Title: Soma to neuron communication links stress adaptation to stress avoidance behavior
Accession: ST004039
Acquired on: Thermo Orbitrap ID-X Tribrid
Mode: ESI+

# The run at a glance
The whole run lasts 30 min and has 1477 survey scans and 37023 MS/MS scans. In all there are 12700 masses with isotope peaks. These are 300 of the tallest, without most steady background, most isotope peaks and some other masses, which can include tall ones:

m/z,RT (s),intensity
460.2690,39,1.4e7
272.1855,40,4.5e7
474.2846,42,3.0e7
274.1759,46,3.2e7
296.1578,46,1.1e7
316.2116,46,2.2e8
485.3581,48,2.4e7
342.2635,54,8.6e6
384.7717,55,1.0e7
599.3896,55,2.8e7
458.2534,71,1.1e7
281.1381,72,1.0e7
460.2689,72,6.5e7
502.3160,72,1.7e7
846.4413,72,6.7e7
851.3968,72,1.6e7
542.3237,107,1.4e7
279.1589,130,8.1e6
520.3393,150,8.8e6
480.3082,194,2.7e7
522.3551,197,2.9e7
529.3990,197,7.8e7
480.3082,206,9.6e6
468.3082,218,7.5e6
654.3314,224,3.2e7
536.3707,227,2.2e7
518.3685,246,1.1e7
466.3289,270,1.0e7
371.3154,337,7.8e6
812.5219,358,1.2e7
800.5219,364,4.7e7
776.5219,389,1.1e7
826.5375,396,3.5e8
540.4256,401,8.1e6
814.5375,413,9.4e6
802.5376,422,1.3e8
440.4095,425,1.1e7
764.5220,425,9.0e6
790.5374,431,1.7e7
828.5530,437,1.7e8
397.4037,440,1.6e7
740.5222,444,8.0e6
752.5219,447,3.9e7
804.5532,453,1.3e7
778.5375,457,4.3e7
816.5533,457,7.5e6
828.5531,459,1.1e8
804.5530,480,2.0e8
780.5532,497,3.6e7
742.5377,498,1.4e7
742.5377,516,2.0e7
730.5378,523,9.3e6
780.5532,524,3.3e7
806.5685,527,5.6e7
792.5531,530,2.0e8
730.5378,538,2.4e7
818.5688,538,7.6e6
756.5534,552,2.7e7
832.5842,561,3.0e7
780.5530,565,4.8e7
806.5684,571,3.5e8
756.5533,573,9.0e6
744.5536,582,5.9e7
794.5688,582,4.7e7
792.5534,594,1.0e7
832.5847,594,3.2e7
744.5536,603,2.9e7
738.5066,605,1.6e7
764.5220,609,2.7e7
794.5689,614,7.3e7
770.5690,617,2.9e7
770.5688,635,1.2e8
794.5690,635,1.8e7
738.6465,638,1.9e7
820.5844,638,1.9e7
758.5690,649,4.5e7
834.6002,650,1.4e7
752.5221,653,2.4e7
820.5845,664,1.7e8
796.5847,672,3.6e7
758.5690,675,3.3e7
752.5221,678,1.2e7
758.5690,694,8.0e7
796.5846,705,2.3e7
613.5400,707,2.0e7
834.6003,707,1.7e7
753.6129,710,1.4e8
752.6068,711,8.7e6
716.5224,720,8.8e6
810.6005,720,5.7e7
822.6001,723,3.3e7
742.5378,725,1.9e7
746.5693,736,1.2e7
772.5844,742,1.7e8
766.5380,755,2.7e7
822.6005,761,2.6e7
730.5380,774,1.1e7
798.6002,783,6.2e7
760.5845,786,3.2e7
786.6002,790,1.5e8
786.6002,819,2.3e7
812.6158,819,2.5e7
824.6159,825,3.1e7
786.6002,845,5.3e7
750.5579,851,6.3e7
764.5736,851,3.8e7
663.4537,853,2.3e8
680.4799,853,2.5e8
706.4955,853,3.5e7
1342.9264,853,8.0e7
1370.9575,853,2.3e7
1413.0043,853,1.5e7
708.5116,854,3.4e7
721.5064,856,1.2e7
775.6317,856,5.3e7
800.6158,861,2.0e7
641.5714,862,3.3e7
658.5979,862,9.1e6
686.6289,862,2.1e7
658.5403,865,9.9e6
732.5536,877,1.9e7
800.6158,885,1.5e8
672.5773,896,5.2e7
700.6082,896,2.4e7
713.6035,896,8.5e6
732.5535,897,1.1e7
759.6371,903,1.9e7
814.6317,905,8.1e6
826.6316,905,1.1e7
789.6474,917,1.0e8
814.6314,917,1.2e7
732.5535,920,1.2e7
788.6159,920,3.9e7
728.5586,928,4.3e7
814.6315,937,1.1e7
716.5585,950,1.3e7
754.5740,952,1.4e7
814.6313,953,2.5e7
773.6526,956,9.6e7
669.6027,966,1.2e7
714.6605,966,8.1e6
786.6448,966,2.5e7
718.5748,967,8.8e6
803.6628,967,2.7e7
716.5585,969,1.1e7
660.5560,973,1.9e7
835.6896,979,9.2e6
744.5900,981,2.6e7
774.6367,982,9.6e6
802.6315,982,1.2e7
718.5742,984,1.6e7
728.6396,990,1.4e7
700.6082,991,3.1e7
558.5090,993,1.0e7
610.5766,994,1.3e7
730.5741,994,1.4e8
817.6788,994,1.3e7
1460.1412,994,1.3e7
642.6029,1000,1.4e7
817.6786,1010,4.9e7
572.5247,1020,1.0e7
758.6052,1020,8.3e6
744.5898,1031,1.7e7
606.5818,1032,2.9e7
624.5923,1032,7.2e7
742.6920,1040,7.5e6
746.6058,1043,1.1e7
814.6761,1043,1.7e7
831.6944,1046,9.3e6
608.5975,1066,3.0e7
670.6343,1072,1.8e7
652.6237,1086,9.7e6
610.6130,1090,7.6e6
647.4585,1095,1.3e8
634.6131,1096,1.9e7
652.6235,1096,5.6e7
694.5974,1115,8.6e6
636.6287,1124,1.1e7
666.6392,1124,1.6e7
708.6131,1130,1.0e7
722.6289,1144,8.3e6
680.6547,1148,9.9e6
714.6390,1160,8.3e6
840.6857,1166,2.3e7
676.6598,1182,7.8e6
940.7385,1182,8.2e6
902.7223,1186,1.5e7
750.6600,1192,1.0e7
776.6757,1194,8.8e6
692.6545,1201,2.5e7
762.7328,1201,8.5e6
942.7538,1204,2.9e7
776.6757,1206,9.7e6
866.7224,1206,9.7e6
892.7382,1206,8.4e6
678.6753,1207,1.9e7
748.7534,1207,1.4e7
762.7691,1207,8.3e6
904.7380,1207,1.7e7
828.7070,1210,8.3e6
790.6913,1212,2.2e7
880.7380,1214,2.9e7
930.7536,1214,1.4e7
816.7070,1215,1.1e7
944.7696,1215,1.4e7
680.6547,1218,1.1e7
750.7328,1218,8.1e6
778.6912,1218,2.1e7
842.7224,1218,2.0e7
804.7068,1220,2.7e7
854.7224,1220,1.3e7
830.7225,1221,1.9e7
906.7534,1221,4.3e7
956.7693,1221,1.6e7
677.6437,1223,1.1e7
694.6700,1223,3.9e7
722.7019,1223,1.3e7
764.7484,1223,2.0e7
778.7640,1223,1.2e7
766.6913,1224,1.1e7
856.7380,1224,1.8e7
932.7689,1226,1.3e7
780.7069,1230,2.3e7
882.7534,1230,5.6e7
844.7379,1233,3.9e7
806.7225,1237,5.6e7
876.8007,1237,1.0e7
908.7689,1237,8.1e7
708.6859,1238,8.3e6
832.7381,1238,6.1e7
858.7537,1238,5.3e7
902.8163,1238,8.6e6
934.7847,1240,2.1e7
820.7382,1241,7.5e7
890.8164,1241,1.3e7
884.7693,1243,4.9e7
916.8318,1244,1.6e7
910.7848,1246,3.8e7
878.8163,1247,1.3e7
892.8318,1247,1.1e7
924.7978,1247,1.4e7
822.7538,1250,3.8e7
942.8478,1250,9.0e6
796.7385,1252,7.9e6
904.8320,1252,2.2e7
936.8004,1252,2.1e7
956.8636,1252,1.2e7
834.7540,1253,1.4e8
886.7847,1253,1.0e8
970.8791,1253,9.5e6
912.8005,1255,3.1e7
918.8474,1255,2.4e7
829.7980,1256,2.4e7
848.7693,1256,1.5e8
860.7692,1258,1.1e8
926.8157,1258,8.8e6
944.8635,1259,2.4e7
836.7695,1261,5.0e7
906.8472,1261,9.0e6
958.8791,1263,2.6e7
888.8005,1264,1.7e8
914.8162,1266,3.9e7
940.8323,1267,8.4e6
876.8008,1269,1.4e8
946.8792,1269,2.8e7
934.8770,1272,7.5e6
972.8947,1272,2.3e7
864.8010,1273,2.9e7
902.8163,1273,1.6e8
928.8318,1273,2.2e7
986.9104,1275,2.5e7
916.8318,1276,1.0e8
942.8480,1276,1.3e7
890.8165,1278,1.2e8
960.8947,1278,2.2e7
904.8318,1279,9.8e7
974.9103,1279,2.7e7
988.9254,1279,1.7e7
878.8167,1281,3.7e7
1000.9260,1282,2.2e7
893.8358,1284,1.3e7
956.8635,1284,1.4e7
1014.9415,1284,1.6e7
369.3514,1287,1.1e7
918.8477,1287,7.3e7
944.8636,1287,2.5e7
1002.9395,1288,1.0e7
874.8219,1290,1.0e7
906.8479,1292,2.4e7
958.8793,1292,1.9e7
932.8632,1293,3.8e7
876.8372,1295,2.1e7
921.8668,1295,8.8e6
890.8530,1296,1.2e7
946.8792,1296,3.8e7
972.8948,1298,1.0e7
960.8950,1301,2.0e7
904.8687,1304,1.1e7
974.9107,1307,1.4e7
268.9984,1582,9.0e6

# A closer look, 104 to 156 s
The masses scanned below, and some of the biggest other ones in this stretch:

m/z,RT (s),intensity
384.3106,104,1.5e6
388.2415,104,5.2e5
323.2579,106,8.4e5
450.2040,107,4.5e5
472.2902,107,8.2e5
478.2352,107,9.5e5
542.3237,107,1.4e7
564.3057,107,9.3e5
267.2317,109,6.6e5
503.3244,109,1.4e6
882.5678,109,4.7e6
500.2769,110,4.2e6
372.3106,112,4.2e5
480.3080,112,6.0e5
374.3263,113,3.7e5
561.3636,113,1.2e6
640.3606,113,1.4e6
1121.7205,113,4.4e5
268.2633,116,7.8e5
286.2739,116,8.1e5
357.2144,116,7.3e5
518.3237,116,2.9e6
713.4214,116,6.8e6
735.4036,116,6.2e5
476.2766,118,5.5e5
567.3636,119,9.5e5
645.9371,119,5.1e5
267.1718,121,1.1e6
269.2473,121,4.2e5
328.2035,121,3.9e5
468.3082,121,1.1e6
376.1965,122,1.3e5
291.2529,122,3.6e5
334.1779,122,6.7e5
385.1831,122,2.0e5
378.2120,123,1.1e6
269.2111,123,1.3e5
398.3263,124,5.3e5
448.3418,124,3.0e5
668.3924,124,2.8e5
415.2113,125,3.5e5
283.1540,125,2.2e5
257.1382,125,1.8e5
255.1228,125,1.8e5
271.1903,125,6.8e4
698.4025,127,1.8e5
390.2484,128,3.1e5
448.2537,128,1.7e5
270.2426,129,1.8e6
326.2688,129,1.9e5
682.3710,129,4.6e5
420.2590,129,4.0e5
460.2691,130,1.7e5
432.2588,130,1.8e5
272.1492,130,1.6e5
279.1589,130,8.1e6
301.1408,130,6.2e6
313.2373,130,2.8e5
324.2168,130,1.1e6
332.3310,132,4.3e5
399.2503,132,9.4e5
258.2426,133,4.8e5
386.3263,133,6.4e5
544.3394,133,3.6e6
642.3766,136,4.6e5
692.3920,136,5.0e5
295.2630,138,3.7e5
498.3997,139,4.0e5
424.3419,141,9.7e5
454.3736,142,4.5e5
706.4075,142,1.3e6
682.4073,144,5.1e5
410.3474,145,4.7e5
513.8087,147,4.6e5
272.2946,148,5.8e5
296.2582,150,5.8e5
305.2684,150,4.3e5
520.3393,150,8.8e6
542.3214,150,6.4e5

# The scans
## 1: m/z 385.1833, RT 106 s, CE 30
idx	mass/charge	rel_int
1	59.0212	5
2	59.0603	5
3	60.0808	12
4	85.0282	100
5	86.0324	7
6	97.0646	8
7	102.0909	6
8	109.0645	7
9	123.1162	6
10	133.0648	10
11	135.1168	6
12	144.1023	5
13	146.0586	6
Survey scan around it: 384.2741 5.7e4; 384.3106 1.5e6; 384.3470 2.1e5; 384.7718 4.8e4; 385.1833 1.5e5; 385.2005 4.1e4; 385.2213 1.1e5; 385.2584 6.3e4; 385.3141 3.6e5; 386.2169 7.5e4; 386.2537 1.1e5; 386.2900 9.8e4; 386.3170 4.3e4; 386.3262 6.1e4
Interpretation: Small ions: 135.1168 C10H15+, 123.1162 C9H15+, 109.0645 C7H9O+, 102.0909 C5H12NO+, 97.0646 C6H9O+, 85.0282 C4H5O2+, 60.0808 C3H10N+, 59.0603 C2H7N2+. Possible markers: 85.0282 (the acylcarnitine marker). The spectrum may be mixed.

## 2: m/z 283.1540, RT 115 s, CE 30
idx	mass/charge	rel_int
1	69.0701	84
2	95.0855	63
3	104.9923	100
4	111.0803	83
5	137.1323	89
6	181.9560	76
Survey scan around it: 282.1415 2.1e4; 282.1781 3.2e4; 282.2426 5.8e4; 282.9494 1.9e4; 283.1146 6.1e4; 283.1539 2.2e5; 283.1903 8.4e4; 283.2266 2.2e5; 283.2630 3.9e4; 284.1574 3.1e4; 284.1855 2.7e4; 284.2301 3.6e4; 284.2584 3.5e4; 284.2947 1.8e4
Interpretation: Ion formula probably C15H23O5+. A better scan would help confirm this. Confidence 0.81. The spectrum may be mixed.
Annotated peaks:
- 69.0701 C5H9+
- 95.0855 C7H11+
- 111.0803 C7H11O+
- 137.1323 C10H17+

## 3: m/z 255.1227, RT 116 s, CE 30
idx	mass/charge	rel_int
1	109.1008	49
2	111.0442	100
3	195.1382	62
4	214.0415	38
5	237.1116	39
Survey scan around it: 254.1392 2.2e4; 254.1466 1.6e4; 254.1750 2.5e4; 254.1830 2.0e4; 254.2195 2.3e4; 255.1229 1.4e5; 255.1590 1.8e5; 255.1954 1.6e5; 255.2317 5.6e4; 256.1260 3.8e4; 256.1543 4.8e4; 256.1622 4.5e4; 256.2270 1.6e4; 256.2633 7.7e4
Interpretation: Ion formula probably C13H19O5+. Confidence 0.85. The spectrum may be mixed.
Annotated peaks:
- 109.1008 C8H13+
- 111.0442 C6H7O2+
- 237.1116 C13H17O4+ loss of H2O

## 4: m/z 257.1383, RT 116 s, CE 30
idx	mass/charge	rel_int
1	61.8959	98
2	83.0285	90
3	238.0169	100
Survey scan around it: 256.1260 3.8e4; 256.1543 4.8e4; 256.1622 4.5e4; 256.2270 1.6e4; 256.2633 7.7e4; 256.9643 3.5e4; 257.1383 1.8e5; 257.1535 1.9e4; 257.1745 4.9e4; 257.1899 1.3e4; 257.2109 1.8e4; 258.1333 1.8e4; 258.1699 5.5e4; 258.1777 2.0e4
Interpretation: Ion formula C13H21O5+; adduct and structure open. Another ion of the same compound would help confirm this. Much of the strong signal is not assigned to this ion.

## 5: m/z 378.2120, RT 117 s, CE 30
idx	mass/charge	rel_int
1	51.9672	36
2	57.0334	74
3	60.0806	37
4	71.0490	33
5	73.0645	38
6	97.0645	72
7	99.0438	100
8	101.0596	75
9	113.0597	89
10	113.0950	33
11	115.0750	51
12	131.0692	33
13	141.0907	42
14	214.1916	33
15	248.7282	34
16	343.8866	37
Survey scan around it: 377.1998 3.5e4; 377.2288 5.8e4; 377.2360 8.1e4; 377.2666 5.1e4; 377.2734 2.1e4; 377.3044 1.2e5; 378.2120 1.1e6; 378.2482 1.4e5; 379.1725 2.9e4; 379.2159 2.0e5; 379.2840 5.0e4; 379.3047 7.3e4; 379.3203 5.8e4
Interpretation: Ion formula probably C17H32NO8+. Confidence 0.70.
Annotated peaks:
- 57.0334 C3H5O+
- 60.0806 C3H10N+
- 71.0490 C4H7O+
- 73.0645 C4H9O+
- 97.0645 C6H9O+
- 99.0438 C5H7O2+
- 101.0596 C5H9O2+
- 113.0597 C6H9O2+
- 113.0950 C7H13O+
- 115.0750 C6H11O2+
- 131.0692 C6H11O3+
- 141.0907 C8H13O2+

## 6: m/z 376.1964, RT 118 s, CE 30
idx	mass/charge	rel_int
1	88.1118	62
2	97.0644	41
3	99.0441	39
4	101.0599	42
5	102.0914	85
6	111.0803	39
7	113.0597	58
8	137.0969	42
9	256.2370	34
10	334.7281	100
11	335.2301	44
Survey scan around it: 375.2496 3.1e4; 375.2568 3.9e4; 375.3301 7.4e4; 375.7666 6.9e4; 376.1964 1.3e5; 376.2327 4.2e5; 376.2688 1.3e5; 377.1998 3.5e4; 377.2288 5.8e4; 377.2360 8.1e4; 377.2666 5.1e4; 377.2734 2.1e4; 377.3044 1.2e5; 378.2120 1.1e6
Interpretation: Ion formula probably C17H30NO8+. A better scan would help confirm this. Confidence 0.84. The spectrum may be mixed.
Annotated peaks:
- 97.0644 C6H9O+
- 99.0441 C5H7O2+
- 101.0599 C5H9O2+
- 111.0803 C7H11O+
- 113.0597 C6H9O2+

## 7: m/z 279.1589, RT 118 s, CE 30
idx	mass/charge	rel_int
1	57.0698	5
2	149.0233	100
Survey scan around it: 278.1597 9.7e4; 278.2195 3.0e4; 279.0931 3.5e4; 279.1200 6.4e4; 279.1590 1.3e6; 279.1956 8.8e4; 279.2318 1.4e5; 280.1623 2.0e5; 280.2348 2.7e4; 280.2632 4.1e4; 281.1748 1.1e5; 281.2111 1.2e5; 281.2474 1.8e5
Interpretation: Ion C16H23O4+, likely [M+H]+ of C16H22O4; structure open. Confidence 0.74. Likely class: Benzene and substituted derivatives.
Candidates for C16H22O4 [M+H]+, with the chance of each:
- Dibutyl phthalate, CCCCOC(=O)c1ccccc1C(=O)OCCCC (0.26)
- Butyl isobutyl phthalate, CCCCOC(=O)c1ccccc1C(=O)OCC(C)C (0.07)
- Octyl hydrogen phthalate, CCCCCCCCOC(=O)c1ccccc1C(=O)O (0.04)
- other (0.63)
Annotated peaks:
- 57.0698 C4H9+
- 149.0233 C8H5O3+

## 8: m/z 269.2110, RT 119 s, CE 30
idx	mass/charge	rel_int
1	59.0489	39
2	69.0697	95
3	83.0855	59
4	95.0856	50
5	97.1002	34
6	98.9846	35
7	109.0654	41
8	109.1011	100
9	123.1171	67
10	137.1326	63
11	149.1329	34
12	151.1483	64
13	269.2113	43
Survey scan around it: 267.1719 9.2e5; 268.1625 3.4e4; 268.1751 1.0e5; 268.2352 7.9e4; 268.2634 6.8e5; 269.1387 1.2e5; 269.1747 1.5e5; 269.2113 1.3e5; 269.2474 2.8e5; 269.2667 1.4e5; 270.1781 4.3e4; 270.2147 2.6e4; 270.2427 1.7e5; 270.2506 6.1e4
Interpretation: Ion formula C16H29O3+; adduct and structure open. Confidence 0.97.
Annotated peaks:
- 59.0489 C3H7O+
- 69.0697 C5H9+
- 83.0855 C6H11+
- 95.0856 C7H11+
- 97.1002 C7H13+
- 109.0654 C7H9O+
- 109.1011 C8H13+
- 123.1171 C9H15+
- 137.1326 C10H17+
- 149.1329 C11H17+
- 151.1483 C11H19+
- 269.2113 precursor

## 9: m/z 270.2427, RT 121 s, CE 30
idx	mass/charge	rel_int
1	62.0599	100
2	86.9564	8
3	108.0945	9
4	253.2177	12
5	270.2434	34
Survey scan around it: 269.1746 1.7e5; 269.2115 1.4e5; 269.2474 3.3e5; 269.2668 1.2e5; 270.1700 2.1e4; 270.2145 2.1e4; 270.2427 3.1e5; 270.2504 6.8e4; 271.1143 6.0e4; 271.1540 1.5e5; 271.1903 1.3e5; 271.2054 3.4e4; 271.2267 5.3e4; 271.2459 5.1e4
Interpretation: Ion formula C16H32NO2+; adduct and structure open. Confidence 0.99.
Annotated peaks:
- 62.0599 C2H8NO+
- 270.2434 precursor

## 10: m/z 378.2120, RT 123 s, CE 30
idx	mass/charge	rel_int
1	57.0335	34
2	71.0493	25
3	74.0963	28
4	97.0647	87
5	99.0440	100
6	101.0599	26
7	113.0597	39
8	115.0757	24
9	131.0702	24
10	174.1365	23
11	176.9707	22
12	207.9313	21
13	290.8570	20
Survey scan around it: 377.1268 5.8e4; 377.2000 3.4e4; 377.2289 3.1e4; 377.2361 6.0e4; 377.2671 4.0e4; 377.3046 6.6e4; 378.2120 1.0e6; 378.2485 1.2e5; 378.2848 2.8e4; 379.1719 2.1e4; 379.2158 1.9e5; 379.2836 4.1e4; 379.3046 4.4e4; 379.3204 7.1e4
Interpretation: Ion formula probably C17H32NO8+. Confidence 0.52.
Annotated peaks:
- 57.0335 C3H5O+
- 71.0493 C4H7O+
- 74.0963 C4H12N+
- 97.0647 C6H9O+
- 99.0440 C5H7O2+
- 101.0599 C5H9O2+
- 113.0597 C6H9O2+
- 115.0757 C6H11O2+
- 131.0702 C6H11O3+

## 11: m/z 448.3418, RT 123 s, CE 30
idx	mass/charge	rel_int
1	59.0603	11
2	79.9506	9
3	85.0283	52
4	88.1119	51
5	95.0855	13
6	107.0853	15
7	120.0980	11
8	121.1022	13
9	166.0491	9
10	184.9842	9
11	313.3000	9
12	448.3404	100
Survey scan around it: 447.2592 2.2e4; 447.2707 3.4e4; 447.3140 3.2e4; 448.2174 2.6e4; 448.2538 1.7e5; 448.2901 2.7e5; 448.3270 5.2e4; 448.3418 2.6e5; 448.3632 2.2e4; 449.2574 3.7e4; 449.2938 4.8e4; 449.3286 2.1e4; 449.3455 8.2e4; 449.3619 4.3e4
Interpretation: Ion formula probably C27H46NO4+. Confidence 0.64. The spectrum may be mixed.
Annotated peaks:
- 85.0283 C4H5O2+
- 88.1119 C5H14N+
- 95.0855 C7H11+
- 107.0853 C8H11+
- 166.0491 C8H8NO3+
- 448.3404 precursor

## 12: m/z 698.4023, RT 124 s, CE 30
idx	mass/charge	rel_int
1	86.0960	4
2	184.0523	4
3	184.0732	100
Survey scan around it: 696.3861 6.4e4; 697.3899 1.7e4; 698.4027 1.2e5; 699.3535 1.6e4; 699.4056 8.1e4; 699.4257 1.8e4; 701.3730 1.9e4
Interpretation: Formula candidates: C36H61NO10P+ 0.56. Under C36H61NO10P+: peaks explained: 184.0732 C5H15NO4P+, 86.0960 C5H12N+.

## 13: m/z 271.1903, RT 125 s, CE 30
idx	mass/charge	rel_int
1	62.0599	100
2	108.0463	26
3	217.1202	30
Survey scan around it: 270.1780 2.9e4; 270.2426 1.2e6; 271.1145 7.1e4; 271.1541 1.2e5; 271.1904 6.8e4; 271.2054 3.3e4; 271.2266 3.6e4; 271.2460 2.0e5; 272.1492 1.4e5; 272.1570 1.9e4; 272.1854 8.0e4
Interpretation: Ion formula probably C15H27O4+. Another ion of the same compound would help confirm this. Much of the strong signal is not assigned to this ion. The spectrum may be mixed.

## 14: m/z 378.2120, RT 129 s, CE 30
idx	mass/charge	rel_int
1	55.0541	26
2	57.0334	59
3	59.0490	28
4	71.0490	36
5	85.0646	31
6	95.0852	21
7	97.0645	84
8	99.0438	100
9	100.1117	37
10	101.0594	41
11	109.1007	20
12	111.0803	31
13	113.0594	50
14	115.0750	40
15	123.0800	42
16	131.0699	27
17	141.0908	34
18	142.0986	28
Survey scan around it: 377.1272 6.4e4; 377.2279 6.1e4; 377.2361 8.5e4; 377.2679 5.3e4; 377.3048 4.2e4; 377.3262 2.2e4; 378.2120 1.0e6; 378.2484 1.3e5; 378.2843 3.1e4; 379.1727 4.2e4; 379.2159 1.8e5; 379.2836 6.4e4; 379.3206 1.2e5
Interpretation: Ion formula C17H32NO8+; adduct and structure open. Confidence 0.91.
Annotated peaks:
- 55.0541 C4H7+
- 57.0334 C3H5O+
- 59.0490 C3H7O+
- 71.0490 C4H7O+
- 85.0646 C5H9O+
- 95.0852 C7H11+
- 97.0645 C6H9O+
- 99.0438 C5H7O2+
- 101.0594 C5H9O2+
- 109.1007 C8H13+
- 111.0803 C7H11O+
- 113.0594 C6H9O2+
- 115.0750 C6H11O2+
- 123.0800 C8H11O+
- 131.0699 C6H11O3+
- 141.0908 C8H13O2+

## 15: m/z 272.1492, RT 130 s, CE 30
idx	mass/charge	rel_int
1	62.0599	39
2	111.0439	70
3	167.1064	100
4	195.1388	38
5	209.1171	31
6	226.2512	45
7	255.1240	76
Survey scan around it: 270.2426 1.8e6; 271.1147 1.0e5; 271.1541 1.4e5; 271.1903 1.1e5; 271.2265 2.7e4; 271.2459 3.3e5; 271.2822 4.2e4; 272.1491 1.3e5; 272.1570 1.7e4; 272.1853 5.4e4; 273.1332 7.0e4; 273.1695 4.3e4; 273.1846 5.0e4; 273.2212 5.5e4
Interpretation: Ion formula probably C13H22NO5+. Confidence 0.83.
Annotated peaks:
- 111.0439 C6H7O2+
- 167.1064 C10H15O2+
- 209.1171 C12H17O3+ loss of CH5NO2

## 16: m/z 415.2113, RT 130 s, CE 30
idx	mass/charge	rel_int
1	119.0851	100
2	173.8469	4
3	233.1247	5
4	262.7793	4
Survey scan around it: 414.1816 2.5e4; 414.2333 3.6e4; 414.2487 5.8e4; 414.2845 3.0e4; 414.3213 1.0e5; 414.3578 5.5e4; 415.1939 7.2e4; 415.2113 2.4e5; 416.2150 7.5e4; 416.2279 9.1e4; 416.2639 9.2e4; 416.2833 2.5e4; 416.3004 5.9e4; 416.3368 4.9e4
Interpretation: Ion formula probably C24H31O6+. Confidence 0.75.
Candidates, with the chance of each:
- Schizandrin, COc1cc2c(c(OC)c1OC)-c1c(cc(OC)c(OC)c1OC)CC(C)(O)C(C)C2 as [M+H-H2O]+ (0.26)
- Dimethyldibenzylidene sorbitol, Cc1ccc(C2OC3COC(c4ccc(C)c(C)c4)OC3C(C(O)CO)O2)cc1C as [M+H]+ (0.04)
- other (0.70)
Annotated peaks:
- 119.0851 C9H11+

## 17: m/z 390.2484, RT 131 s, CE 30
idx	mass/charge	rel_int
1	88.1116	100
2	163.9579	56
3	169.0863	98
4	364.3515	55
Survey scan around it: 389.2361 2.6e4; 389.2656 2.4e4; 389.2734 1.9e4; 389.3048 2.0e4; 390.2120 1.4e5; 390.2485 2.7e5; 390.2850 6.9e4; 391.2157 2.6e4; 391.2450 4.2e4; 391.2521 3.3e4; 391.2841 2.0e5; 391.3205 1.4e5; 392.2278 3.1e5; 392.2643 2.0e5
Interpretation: Ion formula probably C19H36NO7+. A better scan would help confirm this. Confidence 0.83.
Annotated peaks:
- 88.1116 C5H14N+
- 169.0863 C9H13O3+

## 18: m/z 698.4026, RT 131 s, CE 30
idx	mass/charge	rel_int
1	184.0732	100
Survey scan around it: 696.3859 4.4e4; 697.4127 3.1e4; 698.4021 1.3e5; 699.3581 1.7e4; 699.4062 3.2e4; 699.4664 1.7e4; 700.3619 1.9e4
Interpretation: Formula candidates: C41H57NNaO7+ 0.22.

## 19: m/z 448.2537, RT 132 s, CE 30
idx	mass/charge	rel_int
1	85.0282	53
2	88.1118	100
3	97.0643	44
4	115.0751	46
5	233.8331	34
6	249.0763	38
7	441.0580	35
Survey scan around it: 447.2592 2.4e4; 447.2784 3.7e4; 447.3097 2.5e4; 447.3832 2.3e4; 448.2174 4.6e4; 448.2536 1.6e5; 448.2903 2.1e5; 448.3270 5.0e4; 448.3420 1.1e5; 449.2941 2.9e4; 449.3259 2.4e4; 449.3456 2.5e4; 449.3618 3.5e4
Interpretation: Ion formula C21H38NO9+; adduct and structure open. A better scan would help confirm this. Confidence 0.96. The spectrum may be mixed.
Annotated peaks:
- 85.0282 C4H5O2+
- 88.1118 C5H14N+
- 97.0643 C6H9O+
- 115.0751 C6H11O2+

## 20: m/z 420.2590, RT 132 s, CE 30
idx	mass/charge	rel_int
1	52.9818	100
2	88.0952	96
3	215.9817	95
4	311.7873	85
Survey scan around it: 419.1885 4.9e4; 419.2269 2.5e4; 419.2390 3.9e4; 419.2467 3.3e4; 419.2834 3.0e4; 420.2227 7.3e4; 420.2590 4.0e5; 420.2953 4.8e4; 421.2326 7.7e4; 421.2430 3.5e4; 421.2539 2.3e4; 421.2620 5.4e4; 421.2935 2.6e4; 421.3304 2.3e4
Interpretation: Ion formula probably C20H38NO8+. A better scan would help confirm this. Much of the strong signal is not assigned to this ion.

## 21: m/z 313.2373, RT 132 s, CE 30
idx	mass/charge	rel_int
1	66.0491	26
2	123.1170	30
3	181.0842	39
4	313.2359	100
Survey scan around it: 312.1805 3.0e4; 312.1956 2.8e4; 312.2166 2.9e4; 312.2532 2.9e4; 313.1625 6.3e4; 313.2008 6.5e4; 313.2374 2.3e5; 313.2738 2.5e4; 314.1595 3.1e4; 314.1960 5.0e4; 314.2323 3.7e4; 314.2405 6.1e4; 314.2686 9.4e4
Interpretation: Ion formula probably C18H33O4+. A better scan would help confirm this.

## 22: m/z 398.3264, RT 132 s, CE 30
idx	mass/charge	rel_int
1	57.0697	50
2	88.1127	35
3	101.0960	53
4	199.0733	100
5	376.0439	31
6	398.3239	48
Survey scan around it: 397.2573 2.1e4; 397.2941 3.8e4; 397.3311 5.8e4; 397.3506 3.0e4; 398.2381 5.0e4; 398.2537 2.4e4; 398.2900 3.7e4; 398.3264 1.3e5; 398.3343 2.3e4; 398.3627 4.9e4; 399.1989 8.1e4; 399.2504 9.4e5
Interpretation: Ion formula probably C23H44NO4+. A better scan would help confirm this. Confidence 0.88. The spectrum may be mixed.
Annotated peaks:
- 57.0697 C4H9+
- 88.1127 C5H14N+
- 101.0960 C6H13O+
- 398.3239 precursor

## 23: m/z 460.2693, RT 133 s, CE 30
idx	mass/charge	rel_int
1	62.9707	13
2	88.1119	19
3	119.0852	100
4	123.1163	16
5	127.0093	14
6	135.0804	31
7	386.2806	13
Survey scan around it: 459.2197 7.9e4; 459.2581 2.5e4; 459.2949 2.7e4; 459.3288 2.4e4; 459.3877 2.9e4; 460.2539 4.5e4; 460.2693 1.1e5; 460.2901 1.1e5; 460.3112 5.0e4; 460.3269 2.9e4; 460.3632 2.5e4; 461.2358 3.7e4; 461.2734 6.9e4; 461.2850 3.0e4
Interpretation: Small ions: 135.0804 C9H11O+, 123.1163 C9H15+, 119.0852 C9H11+, 88.1119 C5H14N+. The spectrum may be mixed.

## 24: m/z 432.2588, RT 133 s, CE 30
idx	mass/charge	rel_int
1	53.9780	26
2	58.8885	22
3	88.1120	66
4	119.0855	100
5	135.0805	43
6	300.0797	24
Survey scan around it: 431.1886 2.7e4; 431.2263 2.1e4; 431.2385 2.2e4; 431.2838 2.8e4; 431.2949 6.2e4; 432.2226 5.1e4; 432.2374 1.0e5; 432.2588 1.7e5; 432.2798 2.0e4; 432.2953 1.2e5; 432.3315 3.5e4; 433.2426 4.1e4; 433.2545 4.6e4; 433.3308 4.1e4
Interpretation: Formula candidates: C21H38NO8+ 0.53. Under C21H38NO8+: assigned product ions: 135.0805 C9H11O+, 119.0855 C9H11+. The spectrum may be mixed.

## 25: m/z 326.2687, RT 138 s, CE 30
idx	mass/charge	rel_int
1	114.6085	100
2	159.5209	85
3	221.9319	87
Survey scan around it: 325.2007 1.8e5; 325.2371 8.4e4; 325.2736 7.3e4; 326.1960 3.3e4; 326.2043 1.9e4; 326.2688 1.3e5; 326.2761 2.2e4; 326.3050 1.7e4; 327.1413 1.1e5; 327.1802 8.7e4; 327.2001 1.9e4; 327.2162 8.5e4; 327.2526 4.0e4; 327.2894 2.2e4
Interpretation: Ion formula probably C19H36NO3+. A better scan would help confirm this. Much of the strong signal is not assigned to this ion.

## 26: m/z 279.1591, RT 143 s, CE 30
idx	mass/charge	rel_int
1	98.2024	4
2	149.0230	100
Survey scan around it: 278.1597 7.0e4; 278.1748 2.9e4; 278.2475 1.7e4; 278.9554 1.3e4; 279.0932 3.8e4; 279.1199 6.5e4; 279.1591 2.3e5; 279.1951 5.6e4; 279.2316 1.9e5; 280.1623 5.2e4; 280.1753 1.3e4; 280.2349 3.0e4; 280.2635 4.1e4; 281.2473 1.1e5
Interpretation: Ion formula C16H23O4+; adduct and structure open. Confidence 0.98. Likely class: Benzene and substituted derivatives. A better scan would help confirm this. The spectrum may be mixed.
Candidates for C16H22O4 [M+H]+, with the chance of each:
- Dibutyl phthalate, CCCCOC(=O)c1ccccc1C(=O)OCCCC (0.29)
- Diisobutyl phthalate, CC(C)COC(=O)c1ccccc1C(=O)OCC(C)C (0.07)
- Octyl hydrogen phthalate, CCCCCCCCOC(=O)c1ccccc1C(=O)O (0.05)
- Butyl isobutyl phthalate, CCCCOC(=O)c1ccccc1C(=O)OCC(C)C (0.03)
- other (0.56)
Annotated peaks:
- 149.0230 C8H5O3+

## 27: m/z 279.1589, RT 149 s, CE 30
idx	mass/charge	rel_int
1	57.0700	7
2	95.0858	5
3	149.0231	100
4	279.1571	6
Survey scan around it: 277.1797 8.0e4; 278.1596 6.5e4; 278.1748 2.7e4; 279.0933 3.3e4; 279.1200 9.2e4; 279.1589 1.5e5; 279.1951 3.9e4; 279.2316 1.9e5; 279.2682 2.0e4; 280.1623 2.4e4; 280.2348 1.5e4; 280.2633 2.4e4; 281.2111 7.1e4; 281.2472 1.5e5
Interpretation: Ion formula C16H23O4+; adduct and structure open. Confidence 1.00. Likely class: Benzene and substituted derivatives.
Candidates for C16H22O4 [M+H]+, with the chance of each:
- Dibutyl phthalate, CCCCOC(=O)c1ccccc1C(=O)OCCCC (0.29)
- Diisobutyl phthalate, CC(C)COC(=O)c1ccccc1C(=O)OCC(C)C (0.08)
- Octyl hydrogen phthalate, CCCCCCCCOC(=O)c1ccccc1C(=O)O (0.07)
- other (0.56)
Annotated peaks:
- 57.0700 C4H9+
- 95.0858 C7H11+
- 149.0231 C8H5O3+
- 279.1571 precursor

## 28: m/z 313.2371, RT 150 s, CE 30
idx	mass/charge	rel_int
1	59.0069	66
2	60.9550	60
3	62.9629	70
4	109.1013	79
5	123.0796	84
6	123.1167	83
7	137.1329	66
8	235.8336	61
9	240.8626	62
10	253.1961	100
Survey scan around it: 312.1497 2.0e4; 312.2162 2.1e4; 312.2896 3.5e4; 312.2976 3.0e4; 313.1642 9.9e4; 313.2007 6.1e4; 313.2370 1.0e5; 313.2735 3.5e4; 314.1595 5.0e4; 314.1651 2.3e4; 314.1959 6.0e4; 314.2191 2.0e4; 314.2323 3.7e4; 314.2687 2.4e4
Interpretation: Ion formula probably C18H33O4+. Much of the strong signal is not assigned to this ion. The spectrum may be mixed.

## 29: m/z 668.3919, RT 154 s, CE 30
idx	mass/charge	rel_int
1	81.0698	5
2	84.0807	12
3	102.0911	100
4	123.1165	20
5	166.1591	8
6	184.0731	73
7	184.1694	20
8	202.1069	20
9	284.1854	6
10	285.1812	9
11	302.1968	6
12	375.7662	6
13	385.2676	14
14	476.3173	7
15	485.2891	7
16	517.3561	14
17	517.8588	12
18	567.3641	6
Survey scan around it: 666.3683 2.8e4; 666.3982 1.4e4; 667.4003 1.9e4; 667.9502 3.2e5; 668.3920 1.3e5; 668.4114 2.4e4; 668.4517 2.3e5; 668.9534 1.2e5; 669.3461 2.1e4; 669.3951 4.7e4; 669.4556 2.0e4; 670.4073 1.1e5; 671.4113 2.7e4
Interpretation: Small ions: 166.1591 C11H20N+, 123.1165 C9H15+, 102.0911 C5H12NO+, 84.0807 C5H10N+. The spectrum may be mixed.

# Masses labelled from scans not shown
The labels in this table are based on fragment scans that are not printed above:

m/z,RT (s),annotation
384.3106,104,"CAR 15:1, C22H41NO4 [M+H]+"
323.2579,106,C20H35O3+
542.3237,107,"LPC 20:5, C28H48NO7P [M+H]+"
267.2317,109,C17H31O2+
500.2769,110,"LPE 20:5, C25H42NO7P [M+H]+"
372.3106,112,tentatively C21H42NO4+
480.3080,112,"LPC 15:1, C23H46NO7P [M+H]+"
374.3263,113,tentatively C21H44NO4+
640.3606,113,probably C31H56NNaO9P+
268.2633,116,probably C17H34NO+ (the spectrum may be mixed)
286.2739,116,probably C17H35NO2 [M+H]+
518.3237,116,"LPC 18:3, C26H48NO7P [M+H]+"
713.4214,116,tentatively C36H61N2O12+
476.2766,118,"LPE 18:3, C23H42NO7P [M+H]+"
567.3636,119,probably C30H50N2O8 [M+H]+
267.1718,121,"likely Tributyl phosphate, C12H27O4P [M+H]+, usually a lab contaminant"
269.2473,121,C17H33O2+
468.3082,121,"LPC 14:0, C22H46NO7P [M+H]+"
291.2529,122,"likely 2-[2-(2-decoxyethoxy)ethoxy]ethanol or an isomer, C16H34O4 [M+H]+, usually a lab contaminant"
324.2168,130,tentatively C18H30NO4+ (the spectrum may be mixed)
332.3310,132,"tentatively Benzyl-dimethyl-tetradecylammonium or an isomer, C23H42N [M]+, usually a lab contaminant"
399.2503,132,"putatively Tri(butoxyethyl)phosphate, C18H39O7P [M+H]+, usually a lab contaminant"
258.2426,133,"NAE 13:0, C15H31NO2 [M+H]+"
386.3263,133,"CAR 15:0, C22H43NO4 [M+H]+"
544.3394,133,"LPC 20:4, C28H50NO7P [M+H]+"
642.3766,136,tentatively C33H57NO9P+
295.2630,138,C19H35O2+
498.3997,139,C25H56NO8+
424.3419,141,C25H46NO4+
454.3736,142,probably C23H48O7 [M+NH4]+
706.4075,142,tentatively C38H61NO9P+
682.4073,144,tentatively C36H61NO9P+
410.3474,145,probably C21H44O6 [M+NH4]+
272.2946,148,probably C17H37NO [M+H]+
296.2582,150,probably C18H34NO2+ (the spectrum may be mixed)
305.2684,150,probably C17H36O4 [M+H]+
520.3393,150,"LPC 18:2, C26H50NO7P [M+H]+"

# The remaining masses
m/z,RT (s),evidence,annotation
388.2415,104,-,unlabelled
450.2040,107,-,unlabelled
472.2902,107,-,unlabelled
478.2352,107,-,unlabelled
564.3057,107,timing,probably [M+Na]+ of the molecule that gives 542.3237 (LPC 20:5)
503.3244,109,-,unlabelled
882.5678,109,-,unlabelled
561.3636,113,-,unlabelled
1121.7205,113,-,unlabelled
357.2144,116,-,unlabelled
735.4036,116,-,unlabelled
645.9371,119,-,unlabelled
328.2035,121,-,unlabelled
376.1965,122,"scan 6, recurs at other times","tentatively C17H30NO8+ (the spectrum may be mixed) (perhaps background, or a peak's tail)"
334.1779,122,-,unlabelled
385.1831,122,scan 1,unlabelled
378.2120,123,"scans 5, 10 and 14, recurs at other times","tentatively C17H32NO8+ (perhaps background, or a peak's tail)"
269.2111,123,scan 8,C16H29O3+
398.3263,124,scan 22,tentatively C23H44NO4+ (the spectrum may be mixed)
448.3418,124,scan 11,tentatively C27H46NO4+ (the spectrum may be mixed)
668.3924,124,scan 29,unlabelled
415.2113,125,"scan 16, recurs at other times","tentatively C24H31O6+ (perhaps background, or a peak's tail)"
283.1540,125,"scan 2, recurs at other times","tentatively C15H23O5+ (the spectrum may be mixed) (perhaps background, or a peak's tail)"
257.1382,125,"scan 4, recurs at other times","probably C13H21O5+ (the spectrum may be mixed) (perhaps background, or a peak's tail)"
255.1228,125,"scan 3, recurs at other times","tentatively C13H19O5+ (the spectrum may be mixed) (perhaps background, or a peak's tail)"
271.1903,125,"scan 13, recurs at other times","tentatively C15H27O4+ (the spectrum may be mixed) (perhaps background, or a peak's tail)"
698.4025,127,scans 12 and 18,unlabelled
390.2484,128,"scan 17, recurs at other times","tentatively C19H36NO7+ (perhaps background, or a peak's tail)"
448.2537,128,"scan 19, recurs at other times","probably C21H38NO9+ (the spectrum may be mixed) (perhaps background, or a peak's tail)"
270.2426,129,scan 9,C16H32NO2+
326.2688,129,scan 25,tentatively C19H36NO3+ (the spectrum may be mixed)
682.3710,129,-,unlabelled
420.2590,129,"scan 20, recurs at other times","tentatively C20H38NO8+ (the spectrum may be mixed) (perhaps background, or a peak's tail)"
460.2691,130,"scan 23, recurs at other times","unlabelled (perhaps background, or a peak's tail)"
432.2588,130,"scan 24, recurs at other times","unlabelled (perhaps background, or a peak's tail)"
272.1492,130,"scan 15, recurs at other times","tentatively C13H22NO5+ (perhaps background, or a peak's tail)"
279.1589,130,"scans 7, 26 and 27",probably C16H22O4 [M+H]+
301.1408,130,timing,probably [M+Na]+ of the molecule that gives 279.1589 (C16H22O4)
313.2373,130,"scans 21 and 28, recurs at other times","tentatively C18H33O4+ (perhaps background, or a peak's tail)"
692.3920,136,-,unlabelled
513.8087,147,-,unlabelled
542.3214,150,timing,probably [M+Na]+ of the molecule that gives 520.3393 (LPC 18:2)

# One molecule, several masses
- At 107 s, 2 masses probably come from one molecule, LPC 20:5 (C28H48NO7P): 542.3237 [M+H]+ and 564.3057 [M+Na]+.
- At 130 s, 2 masses probably come from one molecule, C16H22O4: 279.1589 [M+H]+ and 301.1408 [M+Na]+.
- At 150 s, 2 masses probably come from one molecule, LPC 18:2 (C26H50NO7P): 520.3393 [M+H]+ and 542.3214 [M+Na]+.